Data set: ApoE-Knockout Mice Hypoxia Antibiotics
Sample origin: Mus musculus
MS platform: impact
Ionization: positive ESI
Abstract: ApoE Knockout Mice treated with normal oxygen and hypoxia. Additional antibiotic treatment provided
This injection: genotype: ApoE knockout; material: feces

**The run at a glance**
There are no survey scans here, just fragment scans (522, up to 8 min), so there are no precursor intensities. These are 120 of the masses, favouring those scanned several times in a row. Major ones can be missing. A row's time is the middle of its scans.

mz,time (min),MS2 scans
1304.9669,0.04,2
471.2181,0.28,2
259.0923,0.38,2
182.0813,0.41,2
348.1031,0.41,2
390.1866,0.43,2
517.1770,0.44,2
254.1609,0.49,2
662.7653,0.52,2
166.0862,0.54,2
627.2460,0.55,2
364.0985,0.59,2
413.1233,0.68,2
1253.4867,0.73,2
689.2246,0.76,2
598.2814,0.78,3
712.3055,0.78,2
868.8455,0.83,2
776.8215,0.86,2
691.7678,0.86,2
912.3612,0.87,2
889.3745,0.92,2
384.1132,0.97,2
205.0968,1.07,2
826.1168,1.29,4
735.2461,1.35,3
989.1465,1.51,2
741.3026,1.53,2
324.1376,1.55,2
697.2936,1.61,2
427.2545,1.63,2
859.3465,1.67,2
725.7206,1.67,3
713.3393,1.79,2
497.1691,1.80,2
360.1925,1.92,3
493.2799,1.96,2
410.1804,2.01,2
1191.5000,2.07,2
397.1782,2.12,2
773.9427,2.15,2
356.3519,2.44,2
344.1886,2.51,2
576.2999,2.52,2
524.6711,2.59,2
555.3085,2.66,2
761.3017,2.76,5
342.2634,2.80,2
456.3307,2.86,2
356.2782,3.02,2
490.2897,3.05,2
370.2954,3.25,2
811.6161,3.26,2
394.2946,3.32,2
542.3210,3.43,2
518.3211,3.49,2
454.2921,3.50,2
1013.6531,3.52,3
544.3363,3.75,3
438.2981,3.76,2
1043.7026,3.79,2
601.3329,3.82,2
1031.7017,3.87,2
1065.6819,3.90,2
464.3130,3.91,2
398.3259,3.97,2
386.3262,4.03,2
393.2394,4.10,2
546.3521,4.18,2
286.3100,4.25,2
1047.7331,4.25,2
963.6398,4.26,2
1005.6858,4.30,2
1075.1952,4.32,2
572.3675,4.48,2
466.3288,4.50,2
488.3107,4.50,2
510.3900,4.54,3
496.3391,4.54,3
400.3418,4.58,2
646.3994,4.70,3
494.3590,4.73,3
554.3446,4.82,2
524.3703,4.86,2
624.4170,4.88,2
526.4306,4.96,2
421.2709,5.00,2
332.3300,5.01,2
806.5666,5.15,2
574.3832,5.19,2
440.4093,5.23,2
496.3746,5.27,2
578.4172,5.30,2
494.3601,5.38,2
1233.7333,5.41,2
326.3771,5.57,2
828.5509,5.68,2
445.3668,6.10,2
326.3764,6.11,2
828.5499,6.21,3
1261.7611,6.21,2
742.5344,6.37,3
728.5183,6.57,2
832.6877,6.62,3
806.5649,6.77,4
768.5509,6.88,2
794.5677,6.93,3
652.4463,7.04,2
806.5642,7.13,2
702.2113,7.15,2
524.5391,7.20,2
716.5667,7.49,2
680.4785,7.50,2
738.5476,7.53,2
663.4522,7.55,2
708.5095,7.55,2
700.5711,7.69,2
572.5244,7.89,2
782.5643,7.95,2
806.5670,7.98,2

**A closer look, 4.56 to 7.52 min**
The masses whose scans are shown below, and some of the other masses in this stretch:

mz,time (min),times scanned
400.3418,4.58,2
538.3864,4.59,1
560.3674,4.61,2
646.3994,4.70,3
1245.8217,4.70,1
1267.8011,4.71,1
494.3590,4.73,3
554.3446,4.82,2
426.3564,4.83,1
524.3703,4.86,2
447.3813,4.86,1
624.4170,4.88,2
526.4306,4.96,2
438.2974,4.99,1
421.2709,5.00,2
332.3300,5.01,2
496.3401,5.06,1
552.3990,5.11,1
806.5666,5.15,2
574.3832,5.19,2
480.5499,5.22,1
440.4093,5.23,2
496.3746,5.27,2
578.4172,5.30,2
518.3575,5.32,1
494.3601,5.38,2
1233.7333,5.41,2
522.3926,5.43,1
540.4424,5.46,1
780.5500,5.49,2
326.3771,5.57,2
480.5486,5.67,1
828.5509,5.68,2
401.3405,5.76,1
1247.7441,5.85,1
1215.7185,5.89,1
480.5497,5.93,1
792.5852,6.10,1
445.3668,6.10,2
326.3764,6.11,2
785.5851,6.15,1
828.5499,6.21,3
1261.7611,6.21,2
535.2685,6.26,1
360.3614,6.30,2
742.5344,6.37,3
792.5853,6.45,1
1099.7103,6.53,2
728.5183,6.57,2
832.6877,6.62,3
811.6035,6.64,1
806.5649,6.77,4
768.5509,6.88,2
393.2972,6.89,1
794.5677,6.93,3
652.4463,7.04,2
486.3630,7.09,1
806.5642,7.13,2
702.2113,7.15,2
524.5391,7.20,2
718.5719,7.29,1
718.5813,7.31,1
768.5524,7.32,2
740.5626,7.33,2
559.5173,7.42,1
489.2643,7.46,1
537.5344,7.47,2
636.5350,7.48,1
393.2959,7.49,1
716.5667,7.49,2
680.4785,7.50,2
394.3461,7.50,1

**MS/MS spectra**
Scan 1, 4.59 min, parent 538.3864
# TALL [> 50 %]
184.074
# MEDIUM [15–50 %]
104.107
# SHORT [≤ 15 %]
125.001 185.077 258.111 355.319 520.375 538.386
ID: Lipid: LPC 19:0 (C27H56NO7P, [M+H]+). Branching and the place of the chain on the backbone are not determined.
Peaks:
538.386: precursor
184.074: C5H15NO4P+
125.001: C2H6O4P+
104.107: C5H14NO+

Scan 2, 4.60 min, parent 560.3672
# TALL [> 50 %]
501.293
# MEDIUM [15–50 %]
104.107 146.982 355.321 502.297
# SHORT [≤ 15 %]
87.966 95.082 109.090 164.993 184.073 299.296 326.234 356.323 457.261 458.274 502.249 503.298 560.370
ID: Appears at about the same time as scan 1, and the two masses fit one molecule, C27H56NO7P, as [M+H]+ there and [M+Na]+ here. A weak lead: LPC 19:0, C27H56NO7P, [M+Na]+. (p = 0.54).
Peaks:
560.370: precursor
501.293: C24H47NaO7P+ (loss of C3H9N)
355.321: C22H43O3+
146.982: C2H5NaO4P+
104.107: C5H14NO+

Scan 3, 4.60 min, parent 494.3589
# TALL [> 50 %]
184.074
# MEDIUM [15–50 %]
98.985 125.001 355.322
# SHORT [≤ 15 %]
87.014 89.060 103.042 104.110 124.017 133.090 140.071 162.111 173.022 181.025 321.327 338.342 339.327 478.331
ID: Ion formula C25H53NO6P+; adduct and structure open. A better scan would help confirm this. (p = 0.92).
Peaks:
338.342: C22H44NO+
184.074: C5H15NO4P+
181.025: C5H10O5P+
140.071: C7H10NO2+
103.042: C7H5N+•
98.985: H4O4P+
Chance of each structure for C25H52NO6P [M+H]+:
CCCCCCCCCCCCCCCCC(COP(=O)([O-])OCC[N+](C)(C)C)OC(C)=O (0.06)
something else (0.94)

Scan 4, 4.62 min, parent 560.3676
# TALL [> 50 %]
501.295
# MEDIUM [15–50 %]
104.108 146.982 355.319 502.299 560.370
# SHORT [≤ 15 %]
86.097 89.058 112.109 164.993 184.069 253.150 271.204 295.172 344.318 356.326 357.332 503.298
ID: Elutes with scan 1, and together they fit one molecule, C27H56NO7P, as [M+H]+ there and [M+Na]+ here. A weak lead: LPC 19:0, C27H56NO7P, [M+Na]+. (p = 0.53).
Peaks:
560.370: precursor
501.295: C24H47NaO7P+ (loss of C3H9N)
355.319: C22H43O3+
164.993: C2H7NaO5P+
146.982: C2H5NaO4P+
104.108: C5H14NO+

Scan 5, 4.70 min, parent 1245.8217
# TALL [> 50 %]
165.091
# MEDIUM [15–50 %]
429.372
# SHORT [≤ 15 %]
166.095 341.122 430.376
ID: Best ion formula, uncertain: C70H117O18+. (p = 0.77). Likely class: Prenol lipids.
Peaks:
429.372: C29H49O2+
341.122: C16H21O8+
165.091: C10H13O2+

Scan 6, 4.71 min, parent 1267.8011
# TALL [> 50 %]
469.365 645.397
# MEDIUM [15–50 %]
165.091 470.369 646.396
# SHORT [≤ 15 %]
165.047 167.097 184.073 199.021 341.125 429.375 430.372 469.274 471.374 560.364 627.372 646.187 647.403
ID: Ion formula C70H116NaO18+; adduct and structure open. Much of the strong signal is not assigned to this ion.

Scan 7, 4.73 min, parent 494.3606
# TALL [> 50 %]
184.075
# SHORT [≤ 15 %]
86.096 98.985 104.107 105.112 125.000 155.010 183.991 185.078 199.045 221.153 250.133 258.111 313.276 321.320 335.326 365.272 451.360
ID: Likely formula C25H52NO6P ([M+H]+, ion C25H53NO6P+).

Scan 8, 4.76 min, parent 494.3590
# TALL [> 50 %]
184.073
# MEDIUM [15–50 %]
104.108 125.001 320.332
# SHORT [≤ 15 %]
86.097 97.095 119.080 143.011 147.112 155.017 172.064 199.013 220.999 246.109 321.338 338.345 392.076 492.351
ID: Best ion formula, uncertain: C25H53NO6P+. (p = 0.80). Likely class: Glycerophospholipids.
Peaks:
246.109: C7H21NO6P+
184.073: C5H15NO4P+
86.097: C5H12N+

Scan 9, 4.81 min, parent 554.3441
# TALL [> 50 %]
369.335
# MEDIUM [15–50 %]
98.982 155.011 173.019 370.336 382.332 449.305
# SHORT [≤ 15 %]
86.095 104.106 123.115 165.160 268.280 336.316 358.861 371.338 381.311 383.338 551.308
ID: Probably LPS 20:0, C26H52NO9P, as [M+H]+. (p = 0.73).
Peaks:
382.332: C23H44NO3+
381.311: C20H46O4P+
369.335: C23H45O3+
155.011: C3H8O5P+
104.106: C5H14NO+
86.095: C5H12N+

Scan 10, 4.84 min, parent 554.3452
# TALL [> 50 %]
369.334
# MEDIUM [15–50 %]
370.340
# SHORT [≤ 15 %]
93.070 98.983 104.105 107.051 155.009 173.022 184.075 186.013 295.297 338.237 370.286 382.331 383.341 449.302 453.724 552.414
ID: Best ion formula, uncertain: C26H53NO9P+. A better scan would help confirm this.

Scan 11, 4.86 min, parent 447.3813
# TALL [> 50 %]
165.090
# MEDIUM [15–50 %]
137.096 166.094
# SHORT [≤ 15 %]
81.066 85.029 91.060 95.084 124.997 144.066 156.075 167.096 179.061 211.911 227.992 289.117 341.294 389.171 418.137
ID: Best ion formula, uncertain: C29H51O3+. A better scan would help confirm this.

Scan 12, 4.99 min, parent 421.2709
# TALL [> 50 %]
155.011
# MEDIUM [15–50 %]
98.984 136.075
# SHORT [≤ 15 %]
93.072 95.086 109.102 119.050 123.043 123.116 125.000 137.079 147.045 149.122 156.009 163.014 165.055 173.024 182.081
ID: Likely formula C21H41O6P ([M+H]+, ion C21H42O6P+). A better scan would help confirm this. (p = 0.71).
Peaks:
165.055: C9H9O3+
155.011: C3H8O5P+
125.000: C2H6O4P+
123.116: C9H15+
123.043: C7H7O2+
109.102: C8H13+
98.984: H4O4P+
95.086: C7H11+

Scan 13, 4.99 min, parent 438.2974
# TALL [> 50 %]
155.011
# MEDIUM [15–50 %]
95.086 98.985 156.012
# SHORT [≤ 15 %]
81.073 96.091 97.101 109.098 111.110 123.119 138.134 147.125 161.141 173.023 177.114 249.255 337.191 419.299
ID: Comes out with scan 12, and together they fit one molecule, C21H41O6P, as [M+H]+ there and [M+NH4]+ here. That would make the ion C21H45NO6P+.

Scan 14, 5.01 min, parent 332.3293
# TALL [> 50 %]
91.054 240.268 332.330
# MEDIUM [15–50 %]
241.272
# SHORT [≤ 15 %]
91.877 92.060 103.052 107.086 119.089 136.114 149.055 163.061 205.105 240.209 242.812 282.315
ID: Ion formula C23H42N+; adduct and structure open. (p = 0.98). Likely class: Benzene and substituted derivatives. A better scan would help confirm this.
Peaks:
332.330: precursor
282.315: C19H40N+ (loss of C4H2)
240.268: C16H34N+ (loss of C7H8)
107.086: C8H11+
91.054: C7H7+

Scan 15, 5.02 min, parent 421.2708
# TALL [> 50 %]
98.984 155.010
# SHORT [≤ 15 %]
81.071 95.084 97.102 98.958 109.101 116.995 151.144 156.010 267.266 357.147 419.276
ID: Likely formula C21H41O6P ([M+H]+, ion C21H42O6P+). (p = 0.71).
Peaks:
155.010: C3H8O5P+
109.101: C8H13+
98.984: H4O4P+
97.102: C7H13+

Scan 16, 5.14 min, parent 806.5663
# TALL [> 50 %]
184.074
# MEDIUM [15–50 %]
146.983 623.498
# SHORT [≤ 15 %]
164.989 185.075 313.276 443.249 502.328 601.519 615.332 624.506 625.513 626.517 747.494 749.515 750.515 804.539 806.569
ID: Likely formula C46H80NO8P ([M+H]+, ion C46H81NO8P+). (p = 0.90). Likely class: Glycerophospholipids.
Peaks:
806.569: precursor
747.494: C43H72O8P+ (loss of C3H9N)
625.513: C34H74O7P+
623.498: C34H72O7P+
184.074: C5H15NO4P+

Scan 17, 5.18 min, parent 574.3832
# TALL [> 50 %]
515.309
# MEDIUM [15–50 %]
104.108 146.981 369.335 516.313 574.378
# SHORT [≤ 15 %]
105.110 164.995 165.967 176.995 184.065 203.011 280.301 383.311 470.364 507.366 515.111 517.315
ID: A weak lead: LPC 20:0, C28H58NO7P, [M+Na]+. A better scan would help confirm this. (p = 0.55).
Peaks:
574.378: precursor
515.309: C25H49NaO7P+ (loss of C3H9N)
369.335: C23H45O3+
146.981: C2H5NaO4P+

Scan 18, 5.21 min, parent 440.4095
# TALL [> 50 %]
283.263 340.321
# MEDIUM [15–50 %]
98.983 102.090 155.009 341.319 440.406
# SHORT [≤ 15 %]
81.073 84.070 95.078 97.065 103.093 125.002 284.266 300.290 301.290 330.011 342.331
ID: Best ion formula, uncertain: C27H54NO3+. A better scan would help confirm this. (p = 0.88).
Peaks:
440.406: precursor
341.319: C25H41+
340.321: C21H42NO2+
300.290: C18H38NO2+
283.263: C18H35O2+
97.065: C6H9O+

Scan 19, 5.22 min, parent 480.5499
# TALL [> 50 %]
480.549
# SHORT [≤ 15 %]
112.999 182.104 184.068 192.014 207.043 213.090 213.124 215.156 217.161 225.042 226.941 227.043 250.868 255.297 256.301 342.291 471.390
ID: Best ion formula, uncertain: C33H70N+.

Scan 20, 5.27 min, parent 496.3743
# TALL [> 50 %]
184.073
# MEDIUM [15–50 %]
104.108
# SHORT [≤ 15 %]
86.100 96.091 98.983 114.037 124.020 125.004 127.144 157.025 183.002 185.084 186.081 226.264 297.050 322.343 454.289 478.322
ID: A weak lead: LPC O-17:0, C25H54NO6P, [M+H]+. (p = 0.59).
Peaks:
184.073: C5H15NO4P+
157.025: C3H10O5P+

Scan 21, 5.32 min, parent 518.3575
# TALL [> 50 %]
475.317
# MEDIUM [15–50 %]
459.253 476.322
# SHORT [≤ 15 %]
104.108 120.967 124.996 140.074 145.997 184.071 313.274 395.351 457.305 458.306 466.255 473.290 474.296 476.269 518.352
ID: Comes out with scan 20, and the two masses fit one molecule, C25H54NO6P, as [M+H]+ there and [M+Na]+ here. A weak lead: LPE O-20:0, C25H54NO6P, [M+Na]+. A better scan would help confirm this. (p = 0.56).
Peaks:
518.352: precursor
475.317: C23H49NaO6P+ (loss of C2H5N)
474.296: C22H46NNaO6P+ (loss of C3H8)
457.305: C23H47NaO5P+ (loss of C2H7NO)
313.274: C19H37O3+
145.997: C2H6NNaO3P+

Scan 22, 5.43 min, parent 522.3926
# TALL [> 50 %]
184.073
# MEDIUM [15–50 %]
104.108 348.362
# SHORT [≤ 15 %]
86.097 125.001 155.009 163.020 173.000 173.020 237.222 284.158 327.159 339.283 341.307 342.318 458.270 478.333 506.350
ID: Best ion formula, uncertain: C27H57NO6P+. (p = 0.89).
Peaks:
348.362: C24H46N+
237.222: C16H29O+
184.073: C5H15NO4P+
173.020: C3H10O6P+
173.000: C6H6O4P+
155.009: C3H8O5P+
86.097: C5H12N+

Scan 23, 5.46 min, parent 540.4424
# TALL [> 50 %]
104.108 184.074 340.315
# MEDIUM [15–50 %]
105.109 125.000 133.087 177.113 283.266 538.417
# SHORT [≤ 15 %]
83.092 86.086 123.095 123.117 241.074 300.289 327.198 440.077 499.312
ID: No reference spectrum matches. Formula: undetermined. By mass alone: 123.117 C9H15+.

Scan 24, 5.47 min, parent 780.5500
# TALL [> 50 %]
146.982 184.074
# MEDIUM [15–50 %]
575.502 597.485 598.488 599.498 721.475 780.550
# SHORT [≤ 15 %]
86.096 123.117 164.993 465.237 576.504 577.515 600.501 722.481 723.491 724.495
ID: A weak lead: PC 34:2, C42H80NO8P, [M+Na]+. (p = 0.60).
Peaks:
780.550: precursor
723.491: C39H73NaO8P+ (loss of C3H7N)
721.475: C39H71NaO8P+ (loss of C3H9N)
599.498: C37H68NaO4+
577.515: C35H70NaO4+
164.993: C2H7NaO5P+
146.982: C2H5NaO4P+
86.096: C5H12N+

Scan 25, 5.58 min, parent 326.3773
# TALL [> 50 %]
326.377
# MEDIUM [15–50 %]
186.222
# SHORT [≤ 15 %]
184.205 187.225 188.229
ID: [M]+ of C22H48N; a weak lead is Didecyl-dimethylammonium, CCCCCCCCCC[N+](C)(C)CCCCCCCCCC or something close to it. A better scan would help confirm this. (p = 0.54).
Peaks:
326.377: precursor
186.222: C12H28N+
184.205: C12H26N+

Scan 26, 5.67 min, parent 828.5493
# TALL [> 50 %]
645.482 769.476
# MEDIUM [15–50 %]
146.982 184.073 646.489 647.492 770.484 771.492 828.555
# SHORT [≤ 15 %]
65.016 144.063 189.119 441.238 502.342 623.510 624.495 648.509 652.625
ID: Likely formula C46H80NO8P ([M+Na]+, ion C46H80NNaO8P+). (p = 0.76).
Peaks:
828.555: precursor
771.492: C43H73NaO8P+ (loss of C3H7N)
770.484: C43H72NaO8P+•
769.476: C43H71NaO8P+ (loss of C3H9N)
146.982: C2H5NaO4P+
144.063: C4H11NNaO3+

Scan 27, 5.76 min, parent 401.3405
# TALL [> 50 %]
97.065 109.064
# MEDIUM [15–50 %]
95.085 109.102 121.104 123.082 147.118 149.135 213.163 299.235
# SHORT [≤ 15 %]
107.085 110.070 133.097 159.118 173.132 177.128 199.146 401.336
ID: Likely formula C27H44O2 ([M+H]+, ion C27H45O2+). (p = 0.88).
Peaks:
401.336: precursor
213.163: C16H21+
177.128: C12H17O+
173.132: C13H17+
109.064: C7H9O+
107.085: C8H11+
97.065: C6H9O+
95.085: C7H11+
Chance of each structure for C27H44O2 [M+H]+:
CC(C)CC(O)CC(C)C1CCC2C3CCC4=CC(=O)CCC4(C)C3CCC12C (0.35)
CC(C)CCCC(C)C1(O)CCC2C3CCC4=CC(=O)CCC4(C)C3CCC21C (0.07)
3-oxocholest-4-en-26-ol, CC(CO)CCCC(C)C1CCC2C3CCC4=CC(=O)CCC4(C)C3CCC12C (0.05)
something else (0.53)

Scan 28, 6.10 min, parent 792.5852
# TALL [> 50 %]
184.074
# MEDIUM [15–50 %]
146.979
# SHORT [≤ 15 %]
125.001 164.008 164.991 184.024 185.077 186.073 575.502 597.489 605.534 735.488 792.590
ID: Likely formula C46H84NO8P ([M+H-H2O]+, ion C46H83NO7P+). (p = 0.82). Likely class: Glycerophospholipids.
Peaks:
792.590: precursor
575.502: C37H67O4+
184.074: C5H15NO4P+

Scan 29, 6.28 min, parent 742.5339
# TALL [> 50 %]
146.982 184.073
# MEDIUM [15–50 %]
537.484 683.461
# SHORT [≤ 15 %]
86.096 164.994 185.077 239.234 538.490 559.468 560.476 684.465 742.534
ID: Best ion formula, uncertain: C39H78NNaO8P+. (p = 0.82).
Peaks:
742.534: precursor
683.461: C36H69NaO8P+ (loss of C3H9N)
559.468: C34H64NaO4+
537.484: C32H66NaO4+
146.982: C2H5NaO4P+

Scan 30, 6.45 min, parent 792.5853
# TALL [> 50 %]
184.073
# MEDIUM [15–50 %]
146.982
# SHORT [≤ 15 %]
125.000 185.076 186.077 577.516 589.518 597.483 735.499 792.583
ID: Likely formula C46H84NO8P ([M+H-H2O]+, ion C46H83NO7P+). (p = 0.83).
Peaks:
792.583: precursor
184.073: C5H15NO4P+

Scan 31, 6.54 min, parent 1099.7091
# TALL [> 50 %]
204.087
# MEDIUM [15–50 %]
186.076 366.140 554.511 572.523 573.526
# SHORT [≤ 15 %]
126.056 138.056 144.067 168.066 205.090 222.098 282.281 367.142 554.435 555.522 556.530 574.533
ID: Likely formula C54H102N2O20 ([M+H]+, ion C54H103N2O20+). (p = 0.71).
Peaks:
204.087: C8H14NO5+
186.076: C8H12NO4+
138.056: C7H8NO2+

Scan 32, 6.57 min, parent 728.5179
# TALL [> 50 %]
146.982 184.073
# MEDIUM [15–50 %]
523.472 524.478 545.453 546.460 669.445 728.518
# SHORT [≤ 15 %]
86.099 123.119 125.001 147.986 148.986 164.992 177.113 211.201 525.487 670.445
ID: Best ion formula, uncertain: C38H76NNaO8P+. (p = 0.75).
Peaks:
728.518: precursor
669.445: C35H67NaO8P+ (loss of C3H9N)
545.453: C33H62NaO4+
525.487: C33H65O4+
523.472: C33H63O4+
164.992: C2H7NaO5P+
146.982: C2H5NaO4P+

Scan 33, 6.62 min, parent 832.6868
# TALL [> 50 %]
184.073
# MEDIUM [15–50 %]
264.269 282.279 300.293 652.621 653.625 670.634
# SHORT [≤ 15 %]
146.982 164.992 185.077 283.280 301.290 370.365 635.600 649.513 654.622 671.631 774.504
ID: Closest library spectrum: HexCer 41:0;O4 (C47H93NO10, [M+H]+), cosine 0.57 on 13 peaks; too weak to name it. Formula: undetermined. Precursor loses C6H10O5 to 670.634, C6H12O6 to 652.621.

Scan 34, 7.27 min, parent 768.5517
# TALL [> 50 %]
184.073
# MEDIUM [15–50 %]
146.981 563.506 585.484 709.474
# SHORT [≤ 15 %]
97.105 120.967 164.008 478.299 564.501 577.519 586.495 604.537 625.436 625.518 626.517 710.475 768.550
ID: Best ion formula, uncertain: C43H79NO8P+. (p = 0.52).
Peaks:
768.550: precursor
710.475: C39H69NO8P+ (loss of C4H10)
625.518: C41H69O4+
586.495: C34H69NO4P+
585.484: C38H65O4+
577.519: C37H69O4+
563.506: C39H65NO+•
184.073: C5H15NO4P+
120.967: C2H2O4P+

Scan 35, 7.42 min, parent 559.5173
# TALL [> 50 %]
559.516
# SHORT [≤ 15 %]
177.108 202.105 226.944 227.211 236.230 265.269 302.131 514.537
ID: Best ion formula, uncertain: C34H68N2NaO2+. This ion alone may not settle the call.

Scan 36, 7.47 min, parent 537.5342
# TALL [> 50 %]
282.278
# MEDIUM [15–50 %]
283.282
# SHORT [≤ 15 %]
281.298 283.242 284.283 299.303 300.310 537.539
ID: [M+H]+ of C34H68N2O2; a weak lead is N-[2-(hexadecanoylamino)ethyl]hexadecanamide, CCCCCCCCCCCCCCCC(=O)NCCNC(=O)CCCCCCCCCCCCCCC or something close to it. A better scan would help confirm this. (p = 0.70).
Peaks:
537.539: precursor
282.278: C18H36NO+

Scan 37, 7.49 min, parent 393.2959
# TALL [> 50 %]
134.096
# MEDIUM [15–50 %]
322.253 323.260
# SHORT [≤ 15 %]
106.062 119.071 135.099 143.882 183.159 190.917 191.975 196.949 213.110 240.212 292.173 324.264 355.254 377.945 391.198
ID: Best ion formula, uncertain: C22H42NaO4+. A better scan would help confirm this. Much of the strong signal is not assigned to this ion.

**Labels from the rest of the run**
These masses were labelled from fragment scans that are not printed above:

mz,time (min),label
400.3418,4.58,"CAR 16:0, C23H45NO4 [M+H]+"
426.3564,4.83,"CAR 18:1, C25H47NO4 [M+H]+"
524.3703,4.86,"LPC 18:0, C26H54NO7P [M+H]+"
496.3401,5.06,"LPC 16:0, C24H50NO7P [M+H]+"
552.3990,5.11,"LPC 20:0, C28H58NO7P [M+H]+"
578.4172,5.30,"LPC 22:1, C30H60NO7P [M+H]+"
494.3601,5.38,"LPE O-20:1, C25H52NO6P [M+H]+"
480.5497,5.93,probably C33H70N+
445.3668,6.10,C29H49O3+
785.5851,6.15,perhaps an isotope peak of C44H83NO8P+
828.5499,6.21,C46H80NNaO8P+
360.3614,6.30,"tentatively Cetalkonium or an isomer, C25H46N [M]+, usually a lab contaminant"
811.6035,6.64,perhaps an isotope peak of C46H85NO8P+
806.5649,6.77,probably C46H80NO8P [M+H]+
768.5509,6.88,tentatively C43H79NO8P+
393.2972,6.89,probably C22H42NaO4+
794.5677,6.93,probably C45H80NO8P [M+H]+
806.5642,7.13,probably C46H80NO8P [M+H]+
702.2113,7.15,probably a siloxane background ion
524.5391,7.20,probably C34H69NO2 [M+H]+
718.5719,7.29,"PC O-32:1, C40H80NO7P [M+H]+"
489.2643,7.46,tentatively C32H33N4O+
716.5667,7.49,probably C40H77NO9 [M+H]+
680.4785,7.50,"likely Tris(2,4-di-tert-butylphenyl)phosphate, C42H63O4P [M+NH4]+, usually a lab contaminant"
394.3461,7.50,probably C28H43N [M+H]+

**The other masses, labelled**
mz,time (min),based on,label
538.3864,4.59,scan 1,"LPC 19:0, C27H56NO7P [M+H]+"
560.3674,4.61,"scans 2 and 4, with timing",probably [M+Na]+ of the molecule that gives 538.3864 (LPC 19:0)
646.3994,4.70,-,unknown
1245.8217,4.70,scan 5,tentatively C70H117O18+
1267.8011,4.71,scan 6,probably C70H116NaO18+ (the spectrum may be mixed)
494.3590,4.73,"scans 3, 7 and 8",probably C25H52NO6P [M+H]+
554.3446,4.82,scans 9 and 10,"likely LPS 20:0, C26H52NO9P [M+H]+"
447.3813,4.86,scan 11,tentatively C29H51O3+
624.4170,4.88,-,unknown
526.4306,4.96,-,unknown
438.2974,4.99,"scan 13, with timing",probably [M+NH4]+ of the molecule that gives 421.2709 (C21H41O6P)
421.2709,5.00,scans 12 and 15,probably C21H41O6P [M+H]+
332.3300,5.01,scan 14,probably C23H42N+
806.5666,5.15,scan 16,probably C46H80NO8P [M+H]+
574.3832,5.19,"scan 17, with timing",probably [M+Na]+ of the molecule that gives 552.3990 (LPC 20:0)
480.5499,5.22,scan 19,tentatively C33H70N+
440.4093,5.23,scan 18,tentatively C27H54NO3+
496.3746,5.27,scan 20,"tentatively LPC O-17:0, C25H54NO6P [M+H]+"
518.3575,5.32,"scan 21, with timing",probably [M+Na]+ of the molecule that gives 496.3746 (tentatively LPC O-17:0)
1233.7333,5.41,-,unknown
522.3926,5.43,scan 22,tentatively C27H57NO6P+
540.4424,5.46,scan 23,unknown
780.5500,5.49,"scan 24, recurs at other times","tentatively PC 34:2, C42H80NO8P [M+Na]+ (perhaps background, or a peak's tail)"
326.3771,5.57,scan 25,"tentatively Didecyl-dimethylammonium or an isomer, C22H48N [M]+, usually a lab contaminant"
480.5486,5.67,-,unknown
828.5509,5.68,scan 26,probably C46H80NO8P [M+Na]+
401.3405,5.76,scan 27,probably C27H44O2 [M+H]+
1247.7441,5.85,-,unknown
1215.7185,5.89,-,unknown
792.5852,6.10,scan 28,probably C46H84NO8P [M+H-H2O]+
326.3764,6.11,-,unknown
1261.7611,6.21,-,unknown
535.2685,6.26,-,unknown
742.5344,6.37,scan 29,tentatively C39H78NNaO8P+
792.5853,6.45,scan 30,probably C46H84NO8P [M+H-H2O]+
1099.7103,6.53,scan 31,probably C54H102N2O20 [M+H]+
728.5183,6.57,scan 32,tentatively C38H76NNaO8P+
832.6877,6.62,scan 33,unknown
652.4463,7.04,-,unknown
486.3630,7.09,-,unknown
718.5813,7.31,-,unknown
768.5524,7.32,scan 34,tentatively C43H79NO8P+
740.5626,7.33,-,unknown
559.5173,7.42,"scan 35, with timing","probably [M+Na]+ of the molecule that gives 537.5344 (tentatively N-[2-(hexadecanoylamino)ethyl]hexadecanamide or an isomer), usually a lab contaminant"
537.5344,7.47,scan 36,"tentatively N-[2-(hexadecanoylamino)ethyl]hexadecanamide or an isomer, C34H68N2O2 [M+H]+, usually a lab contaminant"
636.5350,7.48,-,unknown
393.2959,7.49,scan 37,tentatively C22H42NaO4+ (the spectrum may be mixed)

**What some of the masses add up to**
- At 4.59 min, 2 masses probably come from one molecule, LPC 19:0 (C27H56NO7P): 538.3864 [M+H]+ and 560.3674 [M+Na]+.
- At 5.00 min, 2 masses probably come from one molecule, C21H41O6P: 421.2709 [M+H]+ and 438.2974 [M+NH4]+.
- At 5.11 min, 2 masses probably come from one molecule, LPC 20:0 (C28H58NO7P): 552.3990 [M+H]+ and 574.3832 [M+Na]+.
- At 5.27 min, 2 masses probably come from one molecule, tentatively LPC O-17:0 (C25H54NO6P): 496.3746 [M+H]+ and 518.3575 [M+Na]+.
- At 7.47 min, 2 masses probably come from one molecule, tentatively N-[2-(hexadecanoylamino)ethyl]hexadecanamide or an isomer (C34H68N2O2), usually a lab contaminant: 537.5344 [M+H]+ and 559.5173 [M+Na]+.